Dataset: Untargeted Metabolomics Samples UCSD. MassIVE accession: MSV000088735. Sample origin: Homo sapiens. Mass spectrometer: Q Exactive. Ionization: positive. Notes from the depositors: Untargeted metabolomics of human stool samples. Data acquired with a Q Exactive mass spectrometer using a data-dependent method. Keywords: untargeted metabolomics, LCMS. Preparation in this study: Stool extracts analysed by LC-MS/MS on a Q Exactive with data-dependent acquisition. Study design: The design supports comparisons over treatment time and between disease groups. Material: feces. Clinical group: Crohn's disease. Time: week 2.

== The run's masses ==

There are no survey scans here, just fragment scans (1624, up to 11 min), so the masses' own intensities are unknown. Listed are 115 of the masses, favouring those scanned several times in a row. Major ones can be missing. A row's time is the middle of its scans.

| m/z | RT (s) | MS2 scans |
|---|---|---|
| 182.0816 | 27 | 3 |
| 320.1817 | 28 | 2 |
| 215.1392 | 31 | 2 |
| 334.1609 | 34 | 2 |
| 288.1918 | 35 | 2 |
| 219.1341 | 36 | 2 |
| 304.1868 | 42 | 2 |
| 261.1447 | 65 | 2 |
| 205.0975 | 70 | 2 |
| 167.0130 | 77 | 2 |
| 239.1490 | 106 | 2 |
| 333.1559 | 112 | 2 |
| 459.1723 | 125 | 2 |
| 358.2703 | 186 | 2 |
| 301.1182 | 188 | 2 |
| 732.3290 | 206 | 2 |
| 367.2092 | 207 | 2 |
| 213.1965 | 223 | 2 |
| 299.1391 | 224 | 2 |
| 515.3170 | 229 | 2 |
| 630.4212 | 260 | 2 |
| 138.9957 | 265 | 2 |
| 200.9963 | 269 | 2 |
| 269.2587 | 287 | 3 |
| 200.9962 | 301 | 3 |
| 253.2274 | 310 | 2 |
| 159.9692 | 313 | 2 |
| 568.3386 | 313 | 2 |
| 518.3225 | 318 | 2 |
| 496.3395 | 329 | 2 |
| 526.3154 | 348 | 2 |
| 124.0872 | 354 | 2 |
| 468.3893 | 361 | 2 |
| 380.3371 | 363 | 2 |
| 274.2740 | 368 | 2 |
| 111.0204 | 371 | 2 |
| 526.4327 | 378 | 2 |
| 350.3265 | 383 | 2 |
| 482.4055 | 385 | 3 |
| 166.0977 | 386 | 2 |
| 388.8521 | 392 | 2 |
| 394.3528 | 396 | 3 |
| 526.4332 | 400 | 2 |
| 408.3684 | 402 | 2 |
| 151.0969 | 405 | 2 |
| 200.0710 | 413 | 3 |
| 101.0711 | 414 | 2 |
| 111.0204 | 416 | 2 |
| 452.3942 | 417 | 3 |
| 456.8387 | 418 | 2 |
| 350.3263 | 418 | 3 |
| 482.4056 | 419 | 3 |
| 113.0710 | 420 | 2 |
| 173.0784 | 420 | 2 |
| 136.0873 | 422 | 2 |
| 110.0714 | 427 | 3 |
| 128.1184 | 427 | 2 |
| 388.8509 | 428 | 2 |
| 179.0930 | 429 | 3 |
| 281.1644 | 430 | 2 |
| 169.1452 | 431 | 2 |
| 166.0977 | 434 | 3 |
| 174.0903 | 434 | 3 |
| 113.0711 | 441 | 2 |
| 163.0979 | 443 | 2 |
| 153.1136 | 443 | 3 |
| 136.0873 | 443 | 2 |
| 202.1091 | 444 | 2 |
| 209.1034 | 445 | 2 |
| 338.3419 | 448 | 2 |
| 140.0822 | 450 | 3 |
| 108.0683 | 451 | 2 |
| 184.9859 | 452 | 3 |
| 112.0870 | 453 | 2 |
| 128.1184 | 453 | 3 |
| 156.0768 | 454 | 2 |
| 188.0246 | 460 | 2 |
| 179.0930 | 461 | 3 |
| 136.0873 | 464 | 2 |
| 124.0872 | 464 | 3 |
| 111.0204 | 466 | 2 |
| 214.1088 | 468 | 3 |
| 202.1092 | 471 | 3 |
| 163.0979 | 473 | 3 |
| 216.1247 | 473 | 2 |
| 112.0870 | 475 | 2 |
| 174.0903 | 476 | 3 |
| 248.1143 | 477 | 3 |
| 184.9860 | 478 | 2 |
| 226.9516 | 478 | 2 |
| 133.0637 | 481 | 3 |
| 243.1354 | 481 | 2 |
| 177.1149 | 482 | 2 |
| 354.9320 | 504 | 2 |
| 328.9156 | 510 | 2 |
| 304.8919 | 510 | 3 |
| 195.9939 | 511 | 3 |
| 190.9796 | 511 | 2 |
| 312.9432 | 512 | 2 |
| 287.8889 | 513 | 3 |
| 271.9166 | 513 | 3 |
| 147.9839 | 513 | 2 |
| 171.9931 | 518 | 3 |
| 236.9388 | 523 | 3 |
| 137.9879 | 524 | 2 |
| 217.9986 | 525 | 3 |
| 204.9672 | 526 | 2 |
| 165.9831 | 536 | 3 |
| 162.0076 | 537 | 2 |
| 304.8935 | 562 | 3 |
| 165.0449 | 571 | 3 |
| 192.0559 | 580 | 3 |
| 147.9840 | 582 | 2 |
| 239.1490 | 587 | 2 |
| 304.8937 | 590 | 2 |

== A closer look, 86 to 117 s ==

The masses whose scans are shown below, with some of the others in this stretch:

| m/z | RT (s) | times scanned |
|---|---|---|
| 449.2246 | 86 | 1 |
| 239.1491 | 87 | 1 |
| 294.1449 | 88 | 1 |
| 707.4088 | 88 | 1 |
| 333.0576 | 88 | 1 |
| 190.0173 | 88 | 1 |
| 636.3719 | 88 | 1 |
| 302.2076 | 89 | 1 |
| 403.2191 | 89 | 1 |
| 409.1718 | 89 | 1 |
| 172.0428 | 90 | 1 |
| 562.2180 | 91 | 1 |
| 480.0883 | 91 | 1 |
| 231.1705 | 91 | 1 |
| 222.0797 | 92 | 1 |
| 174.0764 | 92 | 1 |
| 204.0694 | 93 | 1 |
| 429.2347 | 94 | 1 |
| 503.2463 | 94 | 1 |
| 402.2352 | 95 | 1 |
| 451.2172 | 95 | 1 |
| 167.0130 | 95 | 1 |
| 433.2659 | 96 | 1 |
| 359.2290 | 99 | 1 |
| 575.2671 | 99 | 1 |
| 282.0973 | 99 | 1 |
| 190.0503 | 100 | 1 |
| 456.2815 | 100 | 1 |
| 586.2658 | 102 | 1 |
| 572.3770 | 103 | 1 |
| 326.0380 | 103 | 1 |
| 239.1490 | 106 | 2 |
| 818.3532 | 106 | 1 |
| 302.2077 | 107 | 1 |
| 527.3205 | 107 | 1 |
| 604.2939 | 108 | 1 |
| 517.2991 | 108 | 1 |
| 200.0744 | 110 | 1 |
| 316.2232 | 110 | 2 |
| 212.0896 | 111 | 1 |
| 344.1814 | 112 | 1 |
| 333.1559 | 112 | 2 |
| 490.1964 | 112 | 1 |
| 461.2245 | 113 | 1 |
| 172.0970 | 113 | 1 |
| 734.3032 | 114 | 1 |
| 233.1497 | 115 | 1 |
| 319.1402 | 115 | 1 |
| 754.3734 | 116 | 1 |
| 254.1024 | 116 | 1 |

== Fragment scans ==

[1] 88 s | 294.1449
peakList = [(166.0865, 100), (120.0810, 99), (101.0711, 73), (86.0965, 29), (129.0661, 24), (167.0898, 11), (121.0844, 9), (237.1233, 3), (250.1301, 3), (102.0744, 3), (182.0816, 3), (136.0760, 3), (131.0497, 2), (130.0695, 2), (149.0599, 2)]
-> Likely formula C14H19N3O4 ([M+H]+, ion C14H20N3O4+). Estimated probability 1.00. Class: Carboxylic acids and derivatives.
Assigned peaks: 86.0965: C5H12N+; 101.0711: C4H9N2O+ (loss of C10H11NO3); 120.0810: C8H10N+ (loss of C6H10N2O4); 129.0661: C5H9N2O2+ (loss of C9H11NO2); 166.0865: C9H12NO2+ (loss of C5H8N2O2)

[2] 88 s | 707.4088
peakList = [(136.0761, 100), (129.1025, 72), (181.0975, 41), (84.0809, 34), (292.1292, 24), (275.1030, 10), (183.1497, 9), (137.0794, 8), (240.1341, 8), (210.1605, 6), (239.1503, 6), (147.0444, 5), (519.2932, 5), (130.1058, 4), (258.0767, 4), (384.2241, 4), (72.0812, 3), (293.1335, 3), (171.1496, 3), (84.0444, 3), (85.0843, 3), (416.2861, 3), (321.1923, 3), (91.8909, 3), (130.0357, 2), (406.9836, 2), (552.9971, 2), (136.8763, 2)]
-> Likely formula C33H54N8O9 ([M+H]+, ion C33H55N8O9+). Estimated probability 0.96. Class: Carboxylic acids and derivatives.
Structure candidates for C33H54N8O9 [M+H]+, most likely first: CC(NC(=O)C(NC(=O)C(NC(=O)C(CCCCN)NC(=O)C(CCC(N)=O)NC(=O)C(N)Cc1ccc(O)cc1)C(C)C)C(C)C)C(=O)O (in silico): 0.19; not listed: 0.81
Assigned peaks: 84.0809: C5H10N+; 129.1025: C6H13N2O+; 136.0761: C8H10NO+; 147.0444: C9H7O2+; 181.0975: C9H13N2O2+; 183.1497: C10H19N2O+; 210.1605: C11H20N3O+; 239.1503: C11H19N4O2+; 240.1341: C11H18N3O3+; 275.1030: C14H15N2O4+; 292.1292: C14H18N3O4+; 519.2932: C25H39N6O6+ (loss of C8H16N2O3)

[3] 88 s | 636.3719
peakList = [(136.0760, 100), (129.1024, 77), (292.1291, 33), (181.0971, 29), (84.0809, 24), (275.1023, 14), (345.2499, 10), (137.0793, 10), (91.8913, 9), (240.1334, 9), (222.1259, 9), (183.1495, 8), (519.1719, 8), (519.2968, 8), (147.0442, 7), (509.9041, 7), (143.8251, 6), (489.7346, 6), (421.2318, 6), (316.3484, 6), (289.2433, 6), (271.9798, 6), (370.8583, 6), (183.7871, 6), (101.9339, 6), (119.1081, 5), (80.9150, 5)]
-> Likely formula C30H49N7O8 ([M+H]+, ion C30H50N7O8+). Estimated probability 0.97. Class: Carboxylic acids and derivatives.
Structure candidates for C30H49N7O8 [M+H]+, most likely first: CC(C)C(NC(=O)C(NC(=O)C(CCCCN)NC(=O)C(CCC(N)=O)NC(=O)C(N)Cc1ccc(O)cc1)C(C)C)C(=O)O (in silico): 0.22; not listed: 0.78
Assigned peaks: 84.0809: C5H10N+; 129.1024: C6H13N2O+; 136.0760: C8H10NO+; 147.0442: C9H7O2+; 181.0971: C9H13N2O2+; 183.1495: C10H19N2O+; 275.1023: C14H15N2O4+; 292.1291: C14H18N3O4+; 345.2499: C16H33N4O4+

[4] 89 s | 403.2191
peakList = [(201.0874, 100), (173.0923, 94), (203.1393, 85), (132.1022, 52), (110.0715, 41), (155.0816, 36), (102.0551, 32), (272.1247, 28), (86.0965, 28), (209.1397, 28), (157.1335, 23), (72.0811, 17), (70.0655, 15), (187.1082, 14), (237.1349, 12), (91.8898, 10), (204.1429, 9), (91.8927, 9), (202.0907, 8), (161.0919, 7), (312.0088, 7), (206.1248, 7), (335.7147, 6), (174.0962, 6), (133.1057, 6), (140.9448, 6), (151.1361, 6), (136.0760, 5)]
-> Likely formula C17H30N4O7 ([M+H]+, ion C17H31N4O7+). Estimated probability 0.95. Class: Polypeptides.
Assigned peaks: 70.0655: C4H8N+; 72.0811: C4H10N+; 86.0965: C5H12N+; 102.0551: C4H8NO2+; 110.0715: C5H8N3+; 132.1022: C6H14NO2+; 136.0760: C8H10NO+; 155.0816: C7H11N2O2+; 157.1335: C8H17N2O+; 161.0919: C6H13N2O3+; 173.0923: C7H13N2O3+; 187.1082: C8H15N2O3+; 201.0874: C8H13N2O4+; 203.1393: C9H19N2O3+; 209.1397: C10H17N4O+ (loss of C7H14O6); 237.1349: C11H17N4O2+ (loss of C6H14O5); 272.1247: C11H18N3O5+ (loss of C6H13NO2)

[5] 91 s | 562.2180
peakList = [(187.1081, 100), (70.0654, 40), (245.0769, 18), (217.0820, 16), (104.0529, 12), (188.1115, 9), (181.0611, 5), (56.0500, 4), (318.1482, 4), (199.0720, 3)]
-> Likely formula C22H35N5O10S ([M+H]+, ion C22H36N5O10S+). Estimated probability 0.99. Class: Polypeptides.
Structure candidates for C22H35N5O10S [M+H]+, most likely first: CSCCC(NC(=O)C(CCC(=O)O)NC(=O)C(N)CC(=O)O)C(=O)N1CCCC1C(=O)NC(C)C(=O)O (in silico): 0.16; not listed: 0.84
Assigned peaks: 56.0500: C3H6N+; 70.0654: C4H8N+; 104.0529: C4H10NS+; 181.0611: C8H9N2O3+; 187.1081: C8H15N2O3+; 217.0820: C8H13N2O5+; 245.0769: C9H13N2O6+

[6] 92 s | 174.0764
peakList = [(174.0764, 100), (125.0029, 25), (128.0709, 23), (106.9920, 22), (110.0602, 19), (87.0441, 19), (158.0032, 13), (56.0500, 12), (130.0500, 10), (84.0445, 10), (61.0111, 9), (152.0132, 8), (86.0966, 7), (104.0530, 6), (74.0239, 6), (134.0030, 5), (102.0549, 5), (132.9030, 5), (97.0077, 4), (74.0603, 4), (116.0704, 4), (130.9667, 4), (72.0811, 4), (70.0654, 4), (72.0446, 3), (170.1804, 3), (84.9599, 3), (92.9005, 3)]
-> Tentative composition C7H12NO4+. Estimated probability 0.75. Class: Carboxylic acids and derivatives. May be an in-source fragment.
Assigned peaks: 56.0500: C3H6N+ (loss of C4H6O4); 70.0654: C4H8N+ (loss of C3H4O4); 72.0446: C3H6NO+ (loss of C4H6O3); 72.0811: C4H10N+ (loss of C3H2O4); 74.0239: C2H4NO2+ (loss of C5H8O2); 74.0603: C3H8NO+ (loss of C4H4O3); 84.0445: C4H6NO+ (loss of C3H6O3); 86.0966: C5H12N+ (loss of C2O4); 87.0441: C4H7O2+ (loss of C3H5NO2); 102.0549: C4H8NO2+ (loss of C3H4O2); 110.0602: C6H8NO+ (loss of CH2O2 + H2O); 116.0704: C5H10NO2+ (loss of C2H2O2); 128.0709: C6H10NO2+ (loss of CH2O2); 130.0500: C5H8NO3+ (loss of C2H4O); 174.0764: precursor

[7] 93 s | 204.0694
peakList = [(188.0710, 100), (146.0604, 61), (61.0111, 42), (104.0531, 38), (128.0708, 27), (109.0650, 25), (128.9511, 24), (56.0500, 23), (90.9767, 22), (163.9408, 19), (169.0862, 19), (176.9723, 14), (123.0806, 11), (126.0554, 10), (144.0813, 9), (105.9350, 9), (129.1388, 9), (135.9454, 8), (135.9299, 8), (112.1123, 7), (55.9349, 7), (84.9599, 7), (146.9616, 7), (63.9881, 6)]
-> Tentative composition C8H14NO3S+. Another ion of the same compound would help confirm this. Much of the strong signal is not assigned to this ion.

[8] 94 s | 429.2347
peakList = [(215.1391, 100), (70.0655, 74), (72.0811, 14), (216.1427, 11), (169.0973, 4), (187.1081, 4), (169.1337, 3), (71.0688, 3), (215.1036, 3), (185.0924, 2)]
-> Likely formula C19H32N4O7 ([M+H]+, ion C19H33N4O7+). Estimated probability 1.00. Class: Polypeptides.
Structure candidates for C19H32N4O7 [M+H]+, most likely first: CC(C)C(N)C(=O)NC(CC(=O)O)C(=O)N1CCCC1C(=O)NC(C(=O)O)C(C)C (in silico): 0.22; not listed: 0.78
Assigned peaks: 70.0655: C4H8N+; 72.0811: C4H10N+; 169.0973: C8H13N2O2+; 187.1081: C8H15N2O3+; 215.1391: C10H19N2O3+

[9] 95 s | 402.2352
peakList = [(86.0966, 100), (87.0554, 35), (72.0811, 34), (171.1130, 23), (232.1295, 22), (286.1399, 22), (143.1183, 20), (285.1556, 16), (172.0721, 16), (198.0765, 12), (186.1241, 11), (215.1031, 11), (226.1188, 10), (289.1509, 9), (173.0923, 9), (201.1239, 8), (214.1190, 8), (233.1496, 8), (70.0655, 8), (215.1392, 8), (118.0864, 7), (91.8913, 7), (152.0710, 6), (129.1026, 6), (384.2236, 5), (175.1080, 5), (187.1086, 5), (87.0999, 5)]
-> Likely formula C17H31N5O6 ([M+H]+, ion C17H32N5O6+). Estimated probability 0.99. Class: Polypeptides.
Structure candidates for C17H31N5O6 [M+H]+, most likely first: CC(C)CC(N)C(=O)NCC(=O)NC(CC(N)=O)C(=O)NC(C(=O)O)C(C)C (in silico): 0.12; CCC(C)C(N)C(=O)NCC(=O)NC(CC(N)=O)C(=O)NC(C(=O)O)C(C)C (in silico): 0.03; not listed: 0.85
Assigned peaks: 70.0655: C4H8N+; 72.0811: C4H10N+; 86.0966: C5H12N+; 87.0554: C3H7N2O+; 118.0864: C5H12NO2+; 129.1026: C6H13N2O+; 143.1183: C7H15N2O+; 152.0710: C8H10NO2+; 171.1130: C8H15N2O2+; 172.0721: C6H10N3O3+; 173.0923: C7H13N2O3+; 175.1080: C7H15N2O3+; 186.1241: C8H16N3O2+; 187.1086: C8H15N2O3+; 198.0765: C9H12NO4+; 201.1239: C9H17N2O3+; 214.1190: C9H16N3O3+ (loss of C8H16N2O3); 215.1031: C9H15N2O4+ (loss of C8H17N3O2); 215.1392: C10H19N2O3+ (loss of C7H13N3O3); 226.1188: C10H16N3O3+ (loss of C7H16N2O3); 232.1295: C9H18N3O4+ (loss of C8H14N2O2); 233.1496: C10H21N2O4+ (loss of C7H11N3O2); 285.1556: C12H21N4O4+ (loss of C5H11NO2); 286.1399: C12H20N3O5+ (loss of C5H12N2O); 289.1509: C11H21N4O5+ (loss of C6H11NO); 384.2236: C17H30N5O5+ (loss of H2O)

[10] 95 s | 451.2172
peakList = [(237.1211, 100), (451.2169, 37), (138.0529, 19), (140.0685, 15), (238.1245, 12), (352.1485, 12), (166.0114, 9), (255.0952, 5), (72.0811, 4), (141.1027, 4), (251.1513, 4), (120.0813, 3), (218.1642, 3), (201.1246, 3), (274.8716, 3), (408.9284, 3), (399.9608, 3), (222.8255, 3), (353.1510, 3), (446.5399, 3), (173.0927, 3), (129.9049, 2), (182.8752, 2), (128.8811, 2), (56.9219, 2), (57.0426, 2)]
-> Elutes with scan 8, and the two masses fit one molecule, C19H32N4O7, as [M+H]+ there and [M+Na]+ here. That would make the ion C19H32N4NaO7+.
Structure candidates for C19H32N4O7 [M+Na]+, most likely first: CC(C)C(N)C(=O)NC(CC(=O)O)C(=O)N1CCCC1C(=O)NC(C(=O)O)C(C)C (in silico): 0.14; not listed: 0.86
Assigned peaks: 72.0811: C4H10N+; 138.0529: C5H9NNaO2+; 140.0685: C5H11NNaO2+; 166.0114: C5H5NNaO4+; 237.1211: C10H18N2NaO3+; 255.0952: C9H16N2NaO5+ (loss of C10H16N2O2); 352.1485: C14H23N3NaO6+ (loss of C5H9NO); 451.2169: precursor

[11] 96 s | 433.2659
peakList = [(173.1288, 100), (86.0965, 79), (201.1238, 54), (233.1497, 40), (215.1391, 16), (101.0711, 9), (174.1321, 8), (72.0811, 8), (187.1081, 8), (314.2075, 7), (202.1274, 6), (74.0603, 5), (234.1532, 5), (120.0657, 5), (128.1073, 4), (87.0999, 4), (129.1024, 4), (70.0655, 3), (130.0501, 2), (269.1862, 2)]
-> Likely formula C19H36N4O7 ([M+H]+, ion C19H37N4O7+). Estimated probability 1.00.
Structure candidates for C19H36N4O7 [M+H]+, most likely first: CC(C)CC(NC(=O)C(NC(=O)C(N)C(C)O)C(C)C)C(=O)NC(C(=O)O)C(C)O (in silico): 0.08; CCC(C)C(NC(=O)C(NC(=O)C(N)C(C)O)C(C)C)C(=O)NC(C(=O)O)C(C)O (in silico): 0.03; not listed: 0.89
Assigned peaks: 72.0811: C4H10N+; 74.0603: C3H8NO+; 86.0965: C5H12N+; 101.0711: C4H9N2O+; 120.0657: C4H10NO3+; 128.1073: C7H14NO+; 173.1288: C8H17N2O2+; 187.1081: C8H15N2O3+; 201.1238: C9H17N2O3+; 215.1391: C10H19N2O3+; 233.1497: C10H21N2O4+; 314.2075: C15H28N3O4+ (loss of C4H9NO3)

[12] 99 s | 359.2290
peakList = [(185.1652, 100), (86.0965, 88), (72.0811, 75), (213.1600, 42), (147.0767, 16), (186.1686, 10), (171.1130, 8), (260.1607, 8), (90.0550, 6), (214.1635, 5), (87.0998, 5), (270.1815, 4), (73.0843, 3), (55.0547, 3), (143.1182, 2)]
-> Likely formula C16H30N4O5 ([M+H]+, ion C16H31N4O5+). Estimated probability 1.00. Class: Polypeptides.
Assigned peaks: 72.0811: C4H10N+; 86.0965: C5H12N+; 90.0550: C3H8NO2+; 147.0767: C5H11N2O3+; 171.1130: C8H15N2O2+ (loss of C8H16N2O3); 185.1652: C10H21N2O+ (loss of C6H10N2O4); 213.1600: C11H21N2O2+ (loss of C5H10N2O3); 260.1607: C11H22N3O4+ (loss of C5H9NO); 270.1815: C13H24N3O3+ (loss of C3H7NO2)

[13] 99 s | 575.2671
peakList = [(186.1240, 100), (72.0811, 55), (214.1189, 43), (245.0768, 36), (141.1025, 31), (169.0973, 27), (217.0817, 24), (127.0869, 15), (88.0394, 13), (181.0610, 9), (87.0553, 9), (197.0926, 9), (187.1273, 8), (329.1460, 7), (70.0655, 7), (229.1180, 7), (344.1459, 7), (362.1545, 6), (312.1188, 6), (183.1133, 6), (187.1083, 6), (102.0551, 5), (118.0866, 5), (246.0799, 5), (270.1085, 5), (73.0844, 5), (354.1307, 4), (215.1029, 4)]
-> Likely formula C23H38N6O11 ([M+H]+, ion C23H39N6O11+). Estimated probability 0.99. Class: Polypeptides.
Structure candidates for C23H38N6O11 [M+H]+, most likely first: CC(C)C(NC(=O)C(CCC(=O)O)NC(=O)C(CC(=O)O)NC(=O)C(NC(=O)C(N)CC(N)=O)C(C)C)C(=O)O (in silico): 0.21; not listed: 0.79
Assigned peaks: 70.0655: C4H8N+; 72.0811: C4H10N+; 87.0553: C3H7N2O+; 88.0394: C3H6NO2+; 102.0551: C4H8NO2+; 118.0866: C5H12NO2+; 127.0869: C6H11N2O+; 141.1025: C7H13N2O+; 169.0973: C8H13N2O2+; 181.0610: C8H9N2O3+; 183.1133: C9H15N2O2+; 186.1240: C8H16N3O2+; 187.1083: C8H15N2O3+; 197.0926: C9H13N2O3+; 214.1189: C9H16N3O3+; 215.1029: C9H15N2O4+; 217.0817: C8H13N2O5+; 229.1180: C10H17N2O4+; 245.0768: C9H13N2O6+; 270.1085: C11H16N3O5+; 312.1188: C13H18N3O6+; 329.1460: C13H21N4O6+; 344.1459: C14H22N3O7+; 354.1307: C15H20N3O7+

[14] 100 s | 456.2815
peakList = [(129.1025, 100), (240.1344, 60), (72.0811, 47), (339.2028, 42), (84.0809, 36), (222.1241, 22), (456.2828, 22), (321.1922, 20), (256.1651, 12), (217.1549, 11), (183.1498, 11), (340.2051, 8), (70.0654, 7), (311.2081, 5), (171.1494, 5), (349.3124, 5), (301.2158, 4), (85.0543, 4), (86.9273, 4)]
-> Likely formula C21H37N5O6 ([M+H]+, ion C21H38N5O6+). Estimated probability 0.91. Class: Polypeptides.
Structure candidates, most likely first: CC(C)C(NC(=O)C(NC(=O)C(CCCCN)NC(=O)C1CCC(=O)N1)C(C)C)C(=O)O as [M+H]+ (in silico): 0.16; CC(C)C(NC(=O)C(NC(=O)C(CCCCN)NC(=O)C(N)CCC(=O)O)C(C)C)C(=O)O as [M+H-H2O]+ (in silico): 0.04; not listed: 0.80
Assigned peaks: 70.0654: C4H8N+; 72.0811: C4H10N+; 84.0809: C5H10N+; 129.1025: C6H13N2O+; 171.1494: C9H19N2O+; 183.1498: C10H19N2O+; 217.1549: C10H21N2O3+; 222.1241: C11H16N3O2+; 240.1344: C11H18N3O3+; 256.1651: C12H22N3O3+; 311.2081: C15H27N4O3+ (loss of C6H11NO3); 321.1922: C16H25N4O3+ (loss of C5H13NO3); 339.2028: C16H27N4O4+ (loss of C5H11NO2); 456.2828: precursor

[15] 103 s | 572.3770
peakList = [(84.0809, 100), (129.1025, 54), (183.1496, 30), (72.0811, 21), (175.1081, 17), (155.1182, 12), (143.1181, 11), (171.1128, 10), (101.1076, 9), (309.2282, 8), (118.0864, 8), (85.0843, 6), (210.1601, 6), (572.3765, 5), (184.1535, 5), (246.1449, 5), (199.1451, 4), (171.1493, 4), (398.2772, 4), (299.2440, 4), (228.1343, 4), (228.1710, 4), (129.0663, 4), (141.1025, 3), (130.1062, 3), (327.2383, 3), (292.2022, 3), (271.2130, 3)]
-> Likely formula C26H49N7O7 ([M+H]+, ion C26H50N7O7+). Estimated probability 0.98. Class: Carboxylic acids and derivatives.
Structure candidates for C26H49N7O7 [M+H]+, most likely first: CC(NC(=O)C(NC(=O)C(NC(=O)C(N)CCCCN)C(C)C)C(C)C)C(=O)NCC(=O)NC(C(=O)O)C(C)C (in silico): 0.19; not listed: 0.81
Assigned peaks: 72.0811: C4H10N+; 84.0809: C5H10N+; 101.1076: C5H13N2+; 118.0864: C5H12NO2+; 129.1025: C6H13N2O+; 143.1181: C7H15N2O+; 155.1182: C8H15N2O+; 171.1128: C8H15N2O2+; 171.1493: C9H19N2O+; 175.1081: C7H15N2O3+; 183.1496: C10H19N2O+; 199.1451: C10H19N2O2+; 210.1601: C11H20N3O+; 246.1449: C10H20N3O4+; 572.3765: precursor

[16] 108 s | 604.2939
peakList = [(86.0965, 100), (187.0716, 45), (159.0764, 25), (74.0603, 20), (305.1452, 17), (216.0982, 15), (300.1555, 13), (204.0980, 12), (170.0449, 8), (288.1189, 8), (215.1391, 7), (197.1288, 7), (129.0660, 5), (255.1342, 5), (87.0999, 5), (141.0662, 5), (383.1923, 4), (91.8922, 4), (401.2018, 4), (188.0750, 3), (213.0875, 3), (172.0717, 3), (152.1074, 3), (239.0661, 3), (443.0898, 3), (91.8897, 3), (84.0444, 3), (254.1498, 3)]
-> Likely formula C24H41N7O11 ([M+H]+, ion C24H42N7O11+). Estimated probability 0.97.
Assigned peaks: 74.0603: C3H8NO+; 86.0965: C5H12N+; 129.0660: C5H9N2O2+; 141.0662: C6H9N2O2+; 159.0764: C6H11N2O3+; 170.0449: C7H8NO4+; 187.0716: C7H11N2O4+; 197.1288: C10H17N2O2+; 204.0980: C7H14N3O4+; 215.1391: C10H19N2O3+; 216.0982: C8H14N3O4+; 255.1342: C12H19N2O4+; 288.1189: C11H18N3O6+; 300.1555: C13H22N3O5+; 305.1452: C11H21N4O6+

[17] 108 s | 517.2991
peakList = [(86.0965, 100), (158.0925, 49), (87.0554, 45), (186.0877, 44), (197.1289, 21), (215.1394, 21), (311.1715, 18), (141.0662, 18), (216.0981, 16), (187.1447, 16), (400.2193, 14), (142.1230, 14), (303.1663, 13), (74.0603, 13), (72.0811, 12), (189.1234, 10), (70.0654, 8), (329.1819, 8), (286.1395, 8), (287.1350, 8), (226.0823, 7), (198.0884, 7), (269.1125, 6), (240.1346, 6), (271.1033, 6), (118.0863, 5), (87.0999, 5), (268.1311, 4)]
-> Likely formula C22H40N6O8 ([M+H]+, ion C22H41N6O8+). Estimated probability 0.92. Class: Carboxylic acids and derivatives.
Structure candidates for C22H40N6O8 [M+H]+, most likely first: CC(C)CC(N)C(=O)NC(C(=O)NC(CC(N)=O)C(=O)NC(C)C(=O)NC(C(=O)O)C(C)C)C(C)O (in silico): 0.10; not listed: 0.90
Assigned peaks: 70.0654: C4H8N+; 72.0811: C4H10N+; 74.0603: C3H8NO+; 86.0965: C5H12N+; 87.0554: C3H7N2O+; 118.0863: C5H12NO2+; 141.0662: C6H9N2O2+; 142.1230: C8H16NO+; 158.0925: C6H12N3O2+; 186.0877: C7H12N3O3+; 187.1447: C9H19N2O2+; 189.1234: C8H17N2O3+; 197.1289: C10H17N2O2+; 198.0884: C8H12N3O3+; 215.1394: C10H19N2O3+; 216.0981: C8H14N3O4+; 226.0823: C9H12N3O4+; 240.1346: C11H18N3O3+; 271.1033: C10H15N4O5+; 286.1395: C12H20N3O5+; 287.1350: C11H19N4O5+; 303.1663: C12H23N4O5+; 311.1715: C14H23N4O4+; 329.1819: C14H25N4O5+ (loss of C8H16N2O3); 400.2193: C17H30N5O6+ (loss of C5H11NO2)

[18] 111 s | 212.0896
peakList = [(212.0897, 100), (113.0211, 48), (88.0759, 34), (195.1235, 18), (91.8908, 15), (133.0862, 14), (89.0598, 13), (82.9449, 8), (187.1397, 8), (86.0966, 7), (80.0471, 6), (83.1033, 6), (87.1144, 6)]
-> Tentative composition C8H15NNaO4+. Estimated probability 0.65.
Assigned peaks: 80.0471: C3H7NNa+ (loss of C5H8O4); 86.0966: C5H12N+ (loss of C3H3NaO4); 88.0759: C4H10NO+ (loss of C4H5NaO3); 89.0598: C4H9O2+ (loss of C4H6NNaO2); 113.0211: C3H6NaO3+ (loss of C5H9NO); 133.0862: C6H13O3+ (loss of C2H2NNaO); 212.0897: precursor

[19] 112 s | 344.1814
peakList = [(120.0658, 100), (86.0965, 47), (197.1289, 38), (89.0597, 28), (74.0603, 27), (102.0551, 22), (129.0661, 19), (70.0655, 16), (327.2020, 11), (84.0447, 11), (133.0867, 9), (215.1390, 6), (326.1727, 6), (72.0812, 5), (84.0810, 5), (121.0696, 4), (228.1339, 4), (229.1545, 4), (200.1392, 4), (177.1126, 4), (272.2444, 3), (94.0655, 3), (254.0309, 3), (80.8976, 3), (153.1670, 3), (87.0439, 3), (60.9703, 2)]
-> Ion formula C15H26N3O6+; adduct and structure open. Estimated probability 1.00.
Assigned peaks: 70.0655: C4H8N+; 72.0812: C4H10N+; 74.0603: C3H8NO+; 84.0447: C4H6NO+; 84.0810: C5H10N+; 86.0965: C5H12N+; 89.0597: C4H9O2+; 102.0551: C4H8NO2+; 120.0658: C4H10NO3+; 129.0661: C5H9N2O2+; 133.0867: C6H13O3+; 197.1289: C10H17N2O2+ (loss of C5H9NO4); 215.1390: C10H19N2O3+ (loss of C5H7NO3); 228.1339: C10H18N3O3+ (loss of C5H8O3); 229.1545: C11H21N2O3+ (loss of C4H5NO3)

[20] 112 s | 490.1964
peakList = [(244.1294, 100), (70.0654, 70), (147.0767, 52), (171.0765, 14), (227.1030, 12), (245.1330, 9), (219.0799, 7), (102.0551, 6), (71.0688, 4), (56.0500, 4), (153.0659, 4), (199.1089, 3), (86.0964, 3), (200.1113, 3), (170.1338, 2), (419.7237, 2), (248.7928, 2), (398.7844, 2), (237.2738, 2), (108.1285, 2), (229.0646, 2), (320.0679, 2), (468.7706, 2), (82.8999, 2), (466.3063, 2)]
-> Ion formula C19H32N5O8S+; adduct and structure open. Estimated probability 1.00. Class: Polypeptides.
Assigned peaks: 56.0500: C3H6N+; 70.0654: C4H8N+; 102.0551: C4H8NO2+; 147.0767: C5H11N2O3+; 171.0765: C7H11N2O3+; 227.1030: C10H15N2O4+; 244.1294: C10H18N3O4+

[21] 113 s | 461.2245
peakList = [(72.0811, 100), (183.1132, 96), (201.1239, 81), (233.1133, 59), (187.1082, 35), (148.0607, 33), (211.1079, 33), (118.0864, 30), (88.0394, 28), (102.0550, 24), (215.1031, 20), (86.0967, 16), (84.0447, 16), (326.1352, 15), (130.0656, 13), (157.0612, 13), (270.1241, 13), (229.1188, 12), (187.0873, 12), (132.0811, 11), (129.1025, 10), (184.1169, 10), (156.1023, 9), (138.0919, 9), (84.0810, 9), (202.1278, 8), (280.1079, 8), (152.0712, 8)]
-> Likely formula C19H32N4O9 ([M+H]+, ion C19H33N4O9+). Estimated probability 0.97. Class: Polypeptides.
Structure candidates for C19H32N4O9 [M+H]+, most likely first: CC(C)C(NC(=O)C(CC(=O)O)NC(=O)C(NC(=O)C(N)CCC(=O)O)C(C)C)C(=O)O (in silico): 0.17; not listed: 0.83
Assigned peaks: 72.0811: C4H10N+; 84.0447: C4H6NO+; 84.0810: C5H10N+; 86.0967: C5H12N+; 88.0394: C3H6NO2+; 102.0550: C4H8NO2+; 118.0864: C5H12NO2+; 129.1025: C6H13N2O+; 130.0656: C9H8N+; 132.0811: C9H10N+; 138.0919: C8H12NO+; 148.0607: C5H10NO4+; 152.0712: C8H10NO2+; 156.1023: C8H14NO2+; 157.0612: C6H9N2O3+; 183.1132: C9H15N2O2+; 187.0873: C11H11N2O+; 187.1082: C8H15N2O3+; 201.1239: C9H17N2O3+; 211.1079: C10H15N2O3+; 215.1031: C9H15N2O4+; 229.1188: C10H17N2O4+; 233.1133: C9H17N2O5+; 326.1352: C14H20N3O6+ (loss of C5H13NO3)

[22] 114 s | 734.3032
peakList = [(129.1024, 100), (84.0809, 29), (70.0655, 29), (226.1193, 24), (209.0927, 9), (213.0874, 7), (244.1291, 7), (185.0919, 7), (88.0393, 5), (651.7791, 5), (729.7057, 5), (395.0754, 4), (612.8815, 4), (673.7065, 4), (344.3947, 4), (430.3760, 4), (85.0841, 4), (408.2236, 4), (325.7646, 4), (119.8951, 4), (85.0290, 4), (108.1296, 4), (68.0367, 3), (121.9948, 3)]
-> Likely formula C29H47N7O13S ([M+H]+, ion C29H48N7O13S+). Estimated probability 0.91. Class: Polypeptides.
Structure candidates for C29H47N7O13S [M+H]+, most likely first: CSCCC(NC(=O)C(CC(=O)O)NC(=O)C1CCCN1C(=O)C(CCC(=O)O)NC(=O)C(CCCCN)NC(=O)C(N)CC(=O)O)C(=O)O (in silico): 0.10; CSCCC(NC(=O)C(CC(=O)O)NC(=O)C1CCCN1C(=O)C(CCC(=O)O)NC(=O)C(CC(=O)O)NC(=O)C(N)CCCCN)C(=O)O (in silico): 0.04; not listed: 0.86
Assigned peaks: 70.0655: C4H8N+; 84.0809: C5H10N+; 88.0393: C3H6NO2+; 129.1024: C6H13N2O+; 185.0919: C8H13N2O3+; 209.0927: C10H13N2O3+; 213.0874: C9H13N2O4+; 226.1193: C10H16N3O3+; 244.1291: C10H18N3O4+

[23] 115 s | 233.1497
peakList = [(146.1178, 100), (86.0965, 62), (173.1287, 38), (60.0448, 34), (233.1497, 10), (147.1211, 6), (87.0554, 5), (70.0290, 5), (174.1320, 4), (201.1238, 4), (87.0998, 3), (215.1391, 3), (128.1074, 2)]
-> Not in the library, but it fragments like Ser-Ile (CCC(C)C(NC(=O)C(N)CO)C(=O)O) offset by +14.0157 = +CH2. So [M+H]+ of C10H20N2O4. Probably one more CH2 (methylated form or homolog); the site is not known. The link is tentative.
Assigned peaks: 60.0448: C2H6NO+ (loss of C8H15NO3); 86.0965: C5H12N+ (loss of C5H9NO4); 87.0554: C3H7N2O+ (loss of C7H14O3); 128.1074: C7H14NO+ (loss of C3H7NO3); 146.1178: C7H16NO2+ (loss of C3H5NO2); 173.1287: C8H17N2O2+ (loss of C2H4O2); 201.1238: C9H17N2O3+ (loss of CH4O); 215.1391: C10H19N2O3+ (loss of H2O); 233.1497: precursor

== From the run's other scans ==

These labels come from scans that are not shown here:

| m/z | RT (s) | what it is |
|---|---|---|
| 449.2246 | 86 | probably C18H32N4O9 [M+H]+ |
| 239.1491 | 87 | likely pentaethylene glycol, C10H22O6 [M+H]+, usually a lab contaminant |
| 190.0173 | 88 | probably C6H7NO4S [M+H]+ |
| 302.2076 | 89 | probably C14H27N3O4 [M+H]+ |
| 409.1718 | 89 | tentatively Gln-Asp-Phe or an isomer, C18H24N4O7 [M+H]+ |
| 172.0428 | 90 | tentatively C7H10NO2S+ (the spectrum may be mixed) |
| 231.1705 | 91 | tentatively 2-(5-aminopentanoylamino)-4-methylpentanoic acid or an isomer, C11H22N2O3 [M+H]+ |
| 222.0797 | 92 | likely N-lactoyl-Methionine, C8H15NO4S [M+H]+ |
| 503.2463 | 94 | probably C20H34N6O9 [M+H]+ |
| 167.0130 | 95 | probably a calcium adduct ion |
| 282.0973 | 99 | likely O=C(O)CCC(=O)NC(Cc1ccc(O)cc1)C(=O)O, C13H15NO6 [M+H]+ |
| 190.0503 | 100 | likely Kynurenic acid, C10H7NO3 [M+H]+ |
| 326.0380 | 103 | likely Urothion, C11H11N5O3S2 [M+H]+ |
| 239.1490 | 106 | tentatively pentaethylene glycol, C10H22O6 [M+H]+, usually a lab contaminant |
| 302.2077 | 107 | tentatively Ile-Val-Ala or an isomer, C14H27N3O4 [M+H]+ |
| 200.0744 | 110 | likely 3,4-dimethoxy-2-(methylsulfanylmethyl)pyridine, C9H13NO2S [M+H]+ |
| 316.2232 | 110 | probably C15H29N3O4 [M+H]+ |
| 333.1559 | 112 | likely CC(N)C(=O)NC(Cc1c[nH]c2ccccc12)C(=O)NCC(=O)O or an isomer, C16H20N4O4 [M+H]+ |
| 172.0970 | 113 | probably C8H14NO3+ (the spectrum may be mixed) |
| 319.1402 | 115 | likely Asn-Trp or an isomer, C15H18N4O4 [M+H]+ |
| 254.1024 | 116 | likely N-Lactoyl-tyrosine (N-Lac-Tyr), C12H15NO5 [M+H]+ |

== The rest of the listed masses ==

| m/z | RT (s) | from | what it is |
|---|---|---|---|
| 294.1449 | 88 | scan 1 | probably C14H19N3O4 [M+H]+ |
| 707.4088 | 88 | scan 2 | probably C33H54N8O9 [M+H]+ |
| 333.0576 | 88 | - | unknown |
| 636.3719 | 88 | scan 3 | probably C30H49N7O8 [M+H]+ |
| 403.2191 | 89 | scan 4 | probably C17H30N4O7 [M+H]+ |
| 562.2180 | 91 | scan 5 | probably C22H35N5O10S [M+H]+ |
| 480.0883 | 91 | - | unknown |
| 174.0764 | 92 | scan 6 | tentatively C7H12NO4+ |
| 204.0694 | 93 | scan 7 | tentatively C8H14NO3S+ (the spectrum may be mixed) |
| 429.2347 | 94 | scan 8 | probably C19H32N4O7 [M+H]+ |
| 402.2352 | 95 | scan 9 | probably C17H31N5O6 [M+H]+ |
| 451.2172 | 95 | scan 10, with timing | probably [M+Na]+ of the molecule that gives 429.2347 (C19H32N4O7) |
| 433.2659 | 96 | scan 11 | probably C19H36N4O7 [M+H]+ |
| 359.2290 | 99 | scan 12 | probably C16H30N4O5 [M+H]+ |
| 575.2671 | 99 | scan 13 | probably C23H38N6O11 [M+H]+ |
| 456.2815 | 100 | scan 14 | probably C21H37N5O6 [M+H]+ |
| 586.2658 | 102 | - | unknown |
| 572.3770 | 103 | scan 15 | probably C26H49N7O7 [M+H]+ |
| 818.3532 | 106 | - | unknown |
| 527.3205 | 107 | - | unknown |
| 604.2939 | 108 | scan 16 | probably C24H41N7O11 [M+H]+ |
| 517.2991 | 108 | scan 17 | probably C22H40N6O8 [M+H]+ |
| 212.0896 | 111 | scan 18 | tentatively C8H15NNaO4+ |
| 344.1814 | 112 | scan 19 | C15H26N3O6+ |
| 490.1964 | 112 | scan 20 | C19H32N5O8S+ |
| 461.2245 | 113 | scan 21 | probably C19H32N4O9 [M+H]+ |
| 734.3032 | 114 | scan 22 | probably C29H47N7O13S [M+H]+ |
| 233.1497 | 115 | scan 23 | probably C10H20N2O4 [M+H]+ |
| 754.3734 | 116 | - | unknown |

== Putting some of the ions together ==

- At 94 s, 2 masses probably come from one molecule, C19H32N4O7: 429.2347 [M+H]+ and 451.2172 [M+Na]+.